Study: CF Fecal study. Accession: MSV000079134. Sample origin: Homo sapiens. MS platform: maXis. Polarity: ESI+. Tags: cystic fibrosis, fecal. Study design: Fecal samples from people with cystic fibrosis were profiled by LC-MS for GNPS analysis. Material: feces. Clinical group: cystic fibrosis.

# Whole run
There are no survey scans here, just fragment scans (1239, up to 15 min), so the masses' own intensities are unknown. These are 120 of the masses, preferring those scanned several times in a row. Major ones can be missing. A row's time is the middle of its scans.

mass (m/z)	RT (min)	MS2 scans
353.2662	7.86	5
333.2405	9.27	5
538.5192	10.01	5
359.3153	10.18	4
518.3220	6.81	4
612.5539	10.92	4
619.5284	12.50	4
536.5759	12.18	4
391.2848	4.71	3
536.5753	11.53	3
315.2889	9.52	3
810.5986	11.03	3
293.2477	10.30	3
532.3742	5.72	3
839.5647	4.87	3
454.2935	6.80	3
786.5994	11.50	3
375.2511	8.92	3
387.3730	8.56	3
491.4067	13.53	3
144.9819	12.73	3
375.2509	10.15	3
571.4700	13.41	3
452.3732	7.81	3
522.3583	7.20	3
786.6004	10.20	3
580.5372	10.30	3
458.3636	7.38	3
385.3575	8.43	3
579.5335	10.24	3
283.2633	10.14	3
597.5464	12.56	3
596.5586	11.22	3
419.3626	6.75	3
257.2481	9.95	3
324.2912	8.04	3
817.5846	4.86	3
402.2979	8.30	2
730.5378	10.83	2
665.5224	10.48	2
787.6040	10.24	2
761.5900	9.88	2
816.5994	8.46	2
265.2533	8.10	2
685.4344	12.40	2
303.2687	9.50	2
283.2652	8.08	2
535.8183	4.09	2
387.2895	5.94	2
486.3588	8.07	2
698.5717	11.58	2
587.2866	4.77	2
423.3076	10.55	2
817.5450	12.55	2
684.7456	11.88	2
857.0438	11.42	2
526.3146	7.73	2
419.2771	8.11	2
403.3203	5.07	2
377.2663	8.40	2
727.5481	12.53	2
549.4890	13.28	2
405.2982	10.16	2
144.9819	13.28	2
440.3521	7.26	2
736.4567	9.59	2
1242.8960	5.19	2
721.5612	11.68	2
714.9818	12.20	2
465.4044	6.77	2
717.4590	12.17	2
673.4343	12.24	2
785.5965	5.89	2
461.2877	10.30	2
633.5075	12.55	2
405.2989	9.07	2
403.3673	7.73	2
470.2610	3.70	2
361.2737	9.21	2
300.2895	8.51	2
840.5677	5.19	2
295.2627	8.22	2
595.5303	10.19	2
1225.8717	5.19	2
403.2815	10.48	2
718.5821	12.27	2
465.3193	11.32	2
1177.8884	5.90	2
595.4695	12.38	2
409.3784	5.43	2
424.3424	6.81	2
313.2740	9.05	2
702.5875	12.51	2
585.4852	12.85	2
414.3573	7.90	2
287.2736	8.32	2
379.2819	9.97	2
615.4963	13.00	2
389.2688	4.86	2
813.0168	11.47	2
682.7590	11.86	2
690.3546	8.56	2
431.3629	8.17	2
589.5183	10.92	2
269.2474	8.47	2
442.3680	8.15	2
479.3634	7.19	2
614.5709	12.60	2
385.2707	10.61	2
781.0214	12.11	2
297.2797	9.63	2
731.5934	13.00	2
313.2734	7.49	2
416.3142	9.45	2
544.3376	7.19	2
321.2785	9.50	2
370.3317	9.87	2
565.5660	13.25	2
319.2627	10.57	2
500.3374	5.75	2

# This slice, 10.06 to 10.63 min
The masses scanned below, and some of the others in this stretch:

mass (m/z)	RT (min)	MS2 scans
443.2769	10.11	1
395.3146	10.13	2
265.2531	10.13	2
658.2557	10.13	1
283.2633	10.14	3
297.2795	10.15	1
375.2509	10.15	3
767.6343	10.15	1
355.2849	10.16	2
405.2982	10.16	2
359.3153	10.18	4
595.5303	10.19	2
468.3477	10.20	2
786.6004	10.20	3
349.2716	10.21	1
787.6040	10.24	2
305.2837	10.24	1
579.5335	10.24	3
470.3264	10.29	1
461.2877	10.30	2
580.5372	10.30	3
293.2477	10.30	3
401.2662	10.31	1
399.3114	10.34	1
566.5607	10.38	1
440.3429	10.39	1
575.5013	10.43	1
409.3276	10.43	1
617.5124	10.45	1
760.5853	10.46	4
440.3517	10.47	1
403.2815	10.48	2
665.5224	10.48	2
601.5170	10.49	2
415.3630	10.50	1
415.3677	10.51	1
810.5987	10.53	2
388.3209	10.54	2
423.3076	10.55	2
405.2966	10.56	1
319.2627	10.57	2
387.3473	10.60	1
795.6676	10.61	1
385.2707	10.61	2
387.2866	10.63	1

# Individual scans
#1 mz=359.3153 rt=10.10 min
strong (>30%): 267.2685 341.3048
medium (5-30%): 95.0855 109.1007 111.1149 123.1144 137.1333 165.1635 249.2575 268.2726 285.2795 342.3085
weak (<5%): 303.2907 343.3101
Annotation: Likely the lipid MG 18:0 (C21H42O4, [M+H]+).
Peaks:
  341.3048: C21H41O3+
  303.2907: C18H39O3+
  285.2795: C18H37O2+
  267.2685: C18H35O+
  249.2575: C18H33+
  165.1635: C12H21+
  137.1333: C10H17+
  109.1007: C8H13+
  95.0855: C7H11+

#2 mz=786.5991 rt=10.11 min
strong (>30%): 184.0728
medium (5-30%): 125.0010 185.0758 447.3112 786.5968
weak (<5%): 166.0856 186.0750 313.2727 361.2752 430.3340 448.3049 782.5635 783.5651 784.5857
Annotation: Level 3: PC 36:2 | C44H84NO8P | [M+H]+.
Peaks:
  786.5968: C44H85NO8P+ (precursor)
  184.0728: C5H15NO4P+
  166.0856: C9H12NO2+

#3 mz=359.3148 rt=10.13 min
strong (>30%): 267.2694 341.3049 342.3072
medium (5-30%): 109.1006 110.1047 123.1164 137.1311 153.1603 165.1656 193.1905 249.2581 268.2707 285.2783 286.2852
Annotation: Likely the lipid MG 18:0 (C21H42O4, [M+H]+).
Peaks:
  341.3049: C21H41O3+
  285.2783: C18H37O2+
  267.2694: C18H35O+
  249.2581: C18H33+
  123.1164: C9H15+
  109.1006: C8H13+

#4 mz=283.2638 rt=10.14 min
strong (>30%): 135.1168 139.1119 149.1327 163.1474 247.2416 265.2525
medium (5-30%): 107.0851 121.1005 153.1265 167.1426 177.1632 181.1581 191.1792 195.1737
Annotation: Composition C18H35O2+; not identified further.
Peaks:
  265.2525: C18H33O+
  247.2416: C18H31+
  195.1737: C13H23O+
  181.1581: C12H21O+
  167.1426: C11H19O+
  153.1265: C10H17O+
  149.1327: C11H17+
  139.1119: C9H15O+
  135.1168: C10H15+
  121.1005: C9H13+
  107.0851: C8H11+

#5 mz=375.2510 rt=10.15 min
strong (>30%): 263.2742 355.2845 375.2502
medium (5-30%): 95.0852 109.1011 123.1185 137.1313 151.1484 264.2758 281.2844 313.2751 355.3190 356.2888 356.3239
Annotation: Composition C21H36NaO4+; not identified further. Another ion of the same compound would help confirm this.

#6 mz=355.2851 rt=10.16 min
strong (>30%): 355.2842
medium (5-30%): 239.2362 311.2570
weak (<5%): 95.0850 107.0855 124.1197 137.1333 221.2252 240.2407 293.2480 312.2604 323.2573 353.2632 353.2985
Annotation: Ion formula probably C21H39O4+.
Peaks:
  355.2842: C21H39O4+ (precursor)
  323.2573: C20H35O3+
  311.2570: C19H35O3+
  293.2480: C19H33O2+
  239.2362: C16H31O+
  221.2252: C16H29+
  137.1333: C10H17+
  107.0855: C8H11+
  95.0850: C7H11+

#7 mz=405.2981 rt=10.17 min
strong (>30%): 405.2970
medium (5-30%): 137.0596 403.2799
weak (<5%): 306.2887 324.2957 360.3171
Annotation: Ion formula probably C23H42NaO4+. Another ion of the same compound would help confirm this.

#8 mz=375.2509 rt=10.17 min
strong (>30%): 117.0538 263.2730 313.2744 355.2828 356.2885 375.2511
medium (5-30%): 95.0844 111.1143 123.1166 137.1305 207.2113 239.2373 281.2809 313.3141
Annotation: Composition C21H36NaO4+; not identified further. Another ion of the same compound would help confirm this. Much of the strong signal is not assigned to this ion.

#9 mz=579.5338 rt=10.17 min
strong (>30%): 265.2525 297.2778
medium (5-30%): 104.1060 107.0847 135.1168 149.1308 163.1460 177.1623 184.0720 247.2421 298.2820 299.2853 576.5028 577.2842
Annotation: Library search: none. Formula candidates: C37H71O4+, score 0.69. The first would be C37H70O4 as [M+H]+. Assuming C37H71O4+: peaks explained: 297.2778 C19H37O2+, 265.2525 C18H33O+, 247.2421 C18H31+, 135.1168 C10H15+, 107.0847 C8H11+.

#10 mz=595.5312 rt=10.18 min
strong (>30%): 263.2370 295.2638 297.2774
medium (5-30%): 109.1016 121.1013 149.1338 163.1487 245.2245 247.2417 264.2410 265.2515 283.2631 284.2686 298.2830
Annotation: C37H71O5+; most likely C37H70O5 as [M+H]+. No structure assigned. Class: Fatty Acyls.
Peaks:
  297.2774: C19H37O2+
  295.2638: C19H35O2+
  283.2631: C18H35O2+
  265.2515: C18H33O+
  263.2370: C18H31O+
  247.2417: C18H31+
  245.2245: C18H29+
  163.1487: C12H19+
  121.1013: C9H13+
  109.1016: C8H13+

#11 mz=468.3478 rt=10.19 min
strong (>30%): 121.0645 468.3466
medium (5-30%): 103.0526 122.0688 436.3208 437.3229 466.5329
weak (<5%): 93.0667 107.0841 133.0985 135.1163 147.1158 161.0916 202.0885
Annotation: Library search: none. No formula scored well. Precursor loses CH4O to 436.3208. By mass alone: 147.1158 C11H15+.

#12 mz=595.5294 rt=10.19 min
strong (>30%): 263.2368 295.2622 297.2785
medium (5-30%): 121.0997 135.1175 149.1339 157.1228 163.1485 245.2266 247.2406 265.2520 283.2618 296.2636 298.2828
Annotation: C37H71O5+; most likely C37H70O5 as [M+H]+. No structure assigned. Class: Fatty Acyls.
Peaks:
  297.2785: C19H37O2+
  295.2622: C19H35O2+
  283.2618: C18H35O2+
  265.2520: C18H33O+
  263.2368: C18H31O+
  247.2406: C18H31+
  245.2266: C18H29+
  163.1485: C12H19+
  157.1228: C9H17O2+
  135.1175: C10H15+

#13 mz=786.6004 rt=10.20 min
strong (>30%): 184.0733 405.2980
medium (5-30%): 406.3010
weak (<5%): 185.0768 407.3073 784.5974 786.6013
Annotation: Composition C44H85NO8P+; not identified further. Class: Glycerophospholipids.
Peaks:
  405.2980: C25H41O4+
  184.0733: C5H15NO4P+

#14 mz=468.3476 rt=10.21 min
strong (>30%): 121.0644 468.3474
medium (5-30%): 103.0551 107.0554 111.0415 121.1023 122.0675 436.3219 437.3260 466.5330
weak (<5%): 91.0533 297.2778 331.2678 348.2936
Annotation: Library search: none. No formula scored well. Precursor loses CH4O to 436.3219. By mass alone: 103.0551 C8H7+, 91.0533 C7H7+.

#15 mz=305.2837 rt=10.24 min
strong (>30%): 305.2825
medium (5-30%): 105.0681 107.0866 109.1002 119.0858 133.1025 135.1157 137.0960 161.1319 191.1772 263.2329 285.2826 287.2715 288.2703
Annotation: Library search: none. Formula candidates: C21H37O+, score 0.92. Assuming C21H37O+: peaks explained: 287.2715 C21H35+, 161.1319 C12H17+, 137.0960 C9H13O+, 135.1157 C10H15+, 119.0858 C9H11+, 109.1002 C8H13+. Precursor loses H2O to 287.2715.

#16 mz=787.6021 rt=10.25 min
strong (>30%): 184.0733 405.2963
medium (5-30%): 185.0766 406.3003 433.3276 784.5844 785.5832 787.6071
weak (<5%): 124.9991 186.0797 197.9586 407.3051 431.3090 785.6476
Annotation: Ion formula probably C44H85NO8P+. Class: Glycerophospholipids. The selected precursor is its M+1 isotope peak.

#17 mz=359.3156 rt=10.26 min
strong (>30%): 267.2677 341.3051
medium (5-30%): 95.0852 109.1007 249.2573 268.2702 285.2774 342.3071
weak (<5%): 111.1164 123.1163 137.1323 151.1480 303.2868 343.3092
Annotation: Likely the lipid MG 18:0 (C21H42O4, [M+H]+).
Peaks:
  341.3051: C21H41O3+
  285.2774: C18H37O2+
  267.2677: C18H35O+
  249.2573: C18H33+
  137.1323: C10H17+
  111.1164: C8H15+
  109.1007: C8H13+
  95.0852: C7H11+

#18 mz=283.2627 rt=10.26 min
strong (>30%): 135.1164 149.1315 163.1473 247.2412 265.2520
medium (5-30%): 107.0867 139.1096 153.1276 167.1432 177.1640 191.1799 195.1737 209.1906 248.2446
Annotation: Composition C18H35O2+; not identified further. Class: Fatty Acyls.
Peaks:
  265.2520: C18H33O+
  247.2412: C18H31+
  209.1906: C14H25O+
  195.1737: C13H23O+
  167.1432: C11H19O+
  153.1276: C10H17O+
  149.1315: C11H17+
  135.1164: C10H15+

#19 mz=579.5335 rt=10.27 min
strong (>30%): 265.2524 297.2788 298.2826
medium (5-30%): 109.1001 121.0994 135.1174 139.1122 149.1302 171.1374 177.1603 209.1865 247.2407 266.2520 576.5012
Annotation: Ion formula probably C37H71O4+. This scan alone may not settle the call.
Peaks:
  297.2788: C19H37O2+
  265.2524: C18H33O+
  247.2407: C18H31+
  171.1374: C10H19O2+
  139.1122: C9H15O+
  135.1174: C10H15+
  109.1001: C8H13+

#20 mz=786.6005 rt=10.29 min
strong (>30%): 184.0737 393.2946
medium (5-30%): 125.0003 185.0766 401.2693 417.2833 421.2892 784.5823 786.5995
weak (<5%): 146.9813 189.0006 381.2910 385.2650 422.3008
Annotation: Composition C44H85NO8P+; not identified further. Class: Glycerophospholipids.
Peaks:
  786.5995: C44H85NO8P+ (precursor)
  422.3008: C21H45NO5P+
  421.2892: C32H37+
  401.2693: C25H37O4+
  184.0737: C5H15NO4P+
  125.0003: C2H6O4P+

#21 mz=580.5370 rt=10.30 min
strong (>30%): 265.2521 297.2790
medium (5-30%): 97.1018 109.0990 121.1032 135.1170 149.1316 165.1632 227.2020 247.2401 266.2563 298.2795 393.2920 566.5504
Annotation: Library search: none. No formula scored well. By mass alone: 165.1632 C12H21+, 149.1316 C11H17+, 135.1170 C10H15+, 97.1018 C7H13+.

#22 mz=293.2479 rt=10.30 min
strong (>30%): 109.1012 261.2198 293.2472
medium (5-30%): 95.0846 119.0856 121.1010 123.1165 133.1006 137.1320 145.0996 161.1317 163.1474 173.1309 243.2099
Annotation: Tentatively the lipid FA 18:3 methyl ester (C19H32O2, [M+H]+).
Peaks:
  293.2472: C19H33O2+ (precursor)
  261.2198: C18H29O+
  243.2099: C18H27+
  163.1474: C12H19+
  161.1317: C12H17+
  137.1320: C10H17+
  133.1006: C10H13+
  123.1165: C9H15+
  121.1010: C9H13+
  119.0856: C9H11+
  109.1012: C8H13+
  95.0846: C7H11+

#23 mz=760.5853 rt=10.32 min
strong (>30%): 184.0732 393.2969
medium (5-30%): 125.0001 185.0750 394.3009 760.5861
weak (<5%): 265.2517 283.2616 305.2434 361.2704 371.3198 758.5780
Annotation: phosphatidylcholine; PC 34:1; C42H82NO8P; [M+H]+.
Peaks:
  760.5861: C42H83NO8P+ (precursor)
  393.2969: C24H41O4+
  184.0732: C5H15NO4P+
  125.0001: C2H6O4P+

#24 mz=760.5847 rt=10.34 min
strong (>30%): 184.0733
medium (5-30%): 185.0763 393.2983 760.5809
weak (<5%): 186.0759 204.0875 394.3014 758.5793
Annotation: Level 3: PC 34:1 | C42H82NO8P | [M+H]+.
Peaks:
  760.5809: C42H83NO8P+ (precursor)
  393.2983: C24H41O4+
  184.0733: C5H15NO4P+

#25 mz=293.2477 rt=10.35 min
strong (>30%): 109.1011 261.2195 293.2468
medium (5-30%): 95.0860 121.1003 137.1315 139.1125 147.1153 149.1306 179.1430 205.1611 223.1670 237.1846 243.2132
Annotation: Composition C19H33O2+; not identified further. This scan alone may not settle the call.

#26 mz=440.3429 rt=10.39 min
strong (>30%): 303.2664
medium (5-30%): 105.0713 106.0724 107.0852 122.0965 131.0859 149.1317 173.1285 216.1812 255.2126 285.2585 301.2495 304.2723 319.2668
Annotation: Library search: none. No formula scored well. By mass alone: 149.1317 C11H17+, 131.0859 C10H11+, 122.0965 C8H12N+, 107.0852 C8H11+.

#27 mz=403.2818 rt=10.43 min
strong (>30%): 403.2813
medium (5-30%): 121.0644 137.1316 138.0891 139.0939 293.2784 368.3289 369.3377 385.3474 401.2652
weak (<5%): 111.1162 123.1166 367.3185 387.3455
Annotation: Ion formula probably C23H40NaO4+. Another ion of the same compound would help confirm this.

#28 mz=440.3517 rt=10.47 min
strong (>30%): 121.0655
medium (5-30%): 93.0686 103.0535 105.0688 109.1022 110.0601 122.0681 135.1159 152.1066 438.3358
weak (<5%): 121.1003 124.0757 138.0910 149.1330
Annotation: Ion formula probably C29H46NO2+.
Peaks:
  152.1066: C9H14NO+
  138.0910: C8H12NO+
  135.1159: C10H15+
  124.0757: C7H10NO+
  121.0655: C8H9O+
  110.0601: C6H8NO+
  105.0688: C8H9+
  103.0535: C8H7+

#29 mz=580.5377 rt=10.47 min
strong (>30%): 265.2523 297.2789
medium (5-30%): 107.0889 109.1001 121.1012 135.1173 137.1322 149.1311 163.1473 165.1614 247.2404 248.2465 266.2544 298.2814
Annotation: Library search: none. No formula scored well. By mass alone: 163.1473 C12H19+, 137.1322 C10H17+, 135.1173 C10H15+, 121.1012 C9H13+.

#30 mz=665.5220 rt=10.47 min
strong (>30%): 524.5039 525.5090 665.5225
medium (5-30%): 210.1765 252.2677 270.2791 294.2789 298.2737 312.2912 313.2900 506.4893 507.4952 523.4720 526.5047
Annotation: C35H74N2O7P+; most likely C35H73N2O7P as [M+H]+. No structure assigned. Class: Organic phosphoric acids and derivatives.
Peaks:
  665.5225: C35H74N2O7P+ (precursor)
  524.5039: C33H66NO3+
  506.4893: C33H64NO2+
  313.2900: C23H37+
  312.2912: C19H38NO2+
  298.2737: C18H36NO2+
  294.2789: C19H36NO+
  270.2791: C17H36NO+
  252.2677: C17H34N+

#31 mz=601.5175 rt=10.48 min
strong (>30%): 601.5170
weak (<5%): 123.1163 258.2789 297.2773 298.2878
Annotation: C37H70NaO4+; most likely C37H70O4 as [M+Na]+. No structure assigned. Another ion of the same compound would help confirm this.
Peaks:
  601.5170: C37H70NaO4+ (precursor)
  297.2773: C19H37O2+
  123.1163: C9H15+

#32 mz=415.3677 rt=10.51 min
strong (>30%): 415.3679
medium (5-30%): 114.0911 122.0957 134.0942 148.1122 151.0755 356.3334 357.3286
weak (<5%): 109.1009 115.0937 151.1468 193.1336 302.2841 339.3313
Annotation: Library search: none. No formula scored well. By mass alone: 148.1122 C10H14N+, 122.0957 C8H12N+, 109.1009 C8H13+.

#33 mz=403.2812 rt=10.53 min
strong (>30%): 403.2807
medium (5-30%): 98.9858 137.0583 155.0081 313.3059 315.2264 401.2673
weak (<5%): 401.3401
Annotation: Ion formula probably C23H40NaO4+. Another ion of the same compound would help confirm this.

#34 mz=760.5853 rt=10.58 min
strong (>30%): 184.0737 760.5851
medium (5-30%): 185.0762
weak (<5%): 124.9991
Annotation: C42H83NO8P+; most likely C42H82NO8P as [M+H]+. No structure assigned. Class: Glycerophospholipids.
Peaks:
  760.5851: C42H83NO8P+ (precursor)
  184.0737: C5H15NO4P+

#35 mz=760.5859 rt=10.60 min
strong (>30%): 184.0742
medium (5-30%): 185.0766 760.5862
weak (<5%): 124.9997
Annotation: C42H83NO8P+; most likely C42H82NO8P as [M+H]+. No structure assigned. Class: Glycerophospholipids.
Peaks:
  760.5862: C42H83NO8P+ (precursor)
  184.0742: C5H15NO4P+

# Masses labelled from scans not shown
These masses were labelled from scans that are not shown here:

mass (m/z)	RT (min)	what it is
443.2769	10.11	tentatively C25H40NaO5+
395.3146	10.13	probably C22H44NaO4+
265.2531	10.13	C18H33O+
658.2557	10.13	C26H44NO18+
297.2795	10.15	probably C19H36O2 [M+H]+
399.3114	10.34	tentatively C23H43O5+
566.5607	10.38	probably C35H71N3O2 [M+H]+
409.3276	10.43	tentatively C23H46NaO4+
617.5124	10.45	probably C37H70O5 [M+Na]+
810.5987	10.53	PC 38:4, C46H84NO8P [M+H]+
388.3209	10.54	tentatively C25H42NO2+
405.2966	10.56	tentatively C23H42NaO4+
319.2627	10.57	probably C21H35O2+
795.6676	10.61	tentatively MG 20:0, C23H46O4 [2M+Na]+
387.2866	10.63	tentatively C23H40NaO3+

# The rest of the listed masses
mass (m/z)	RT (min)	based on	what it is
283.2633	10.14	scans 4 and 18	C18H35O2+
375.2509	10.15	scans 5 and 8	probably C21H36NaO4+
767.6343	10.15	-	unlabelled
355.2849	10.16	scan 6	tentatively C21H39O4+
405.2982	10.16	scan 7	tentatively C23H42NaO4+
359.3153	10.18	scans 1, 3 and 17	likely MG 18:0, C21H42O4 [M+H]+
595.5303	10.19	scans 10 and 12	probably C37H70O5 [M+H]+
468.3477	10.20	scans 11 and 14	unlabelled
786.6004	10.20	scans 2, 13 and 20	PC 36:2, C44H84NO8P [M+H]+
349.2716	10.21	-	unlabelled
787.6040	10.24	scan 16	perhaps an isotope peak of C44H85NO8P+
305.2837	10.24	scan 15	unlabelled
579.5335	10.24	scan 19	tentatively C37H71O4+
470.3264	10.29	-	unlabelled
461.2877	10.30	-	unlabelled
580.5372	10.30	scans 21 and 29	unlabelled
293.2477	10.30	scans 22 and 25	tentatively FA 18:3 methyl ester, C19H32O2 [M+H]+
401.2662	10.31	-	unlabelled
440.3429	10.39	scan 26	unlabelled
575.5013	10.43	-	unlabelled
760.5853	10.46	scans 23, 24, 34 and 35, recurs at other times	PC 34:1, C42H82NO8P [M+H]+ (perhaps background, or a peak's tail)
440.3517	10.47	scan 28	tentatively C29H46NO2+
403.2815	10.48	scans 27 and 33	tentatively C23H40NaO4+
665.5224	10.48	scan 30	probably C35H73N2O7P [M+H]+
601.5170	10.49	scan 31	probably C37H70O4 [M+Na]+
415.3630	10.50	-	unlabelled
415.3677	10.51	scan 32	unlabelled
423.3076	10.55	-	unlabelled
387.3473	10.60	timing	probably [M+H]+ of the molecule that gives 795.6676 (tentatively MG 20:0)
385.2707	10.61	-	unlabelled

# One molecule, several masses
- At 10.61 min, 2 masses probably come from one molecule, tentatively MG 20:0 (C23H46O4): 795.6676 [2M+Na]+ and 387.3473 [M+H]+.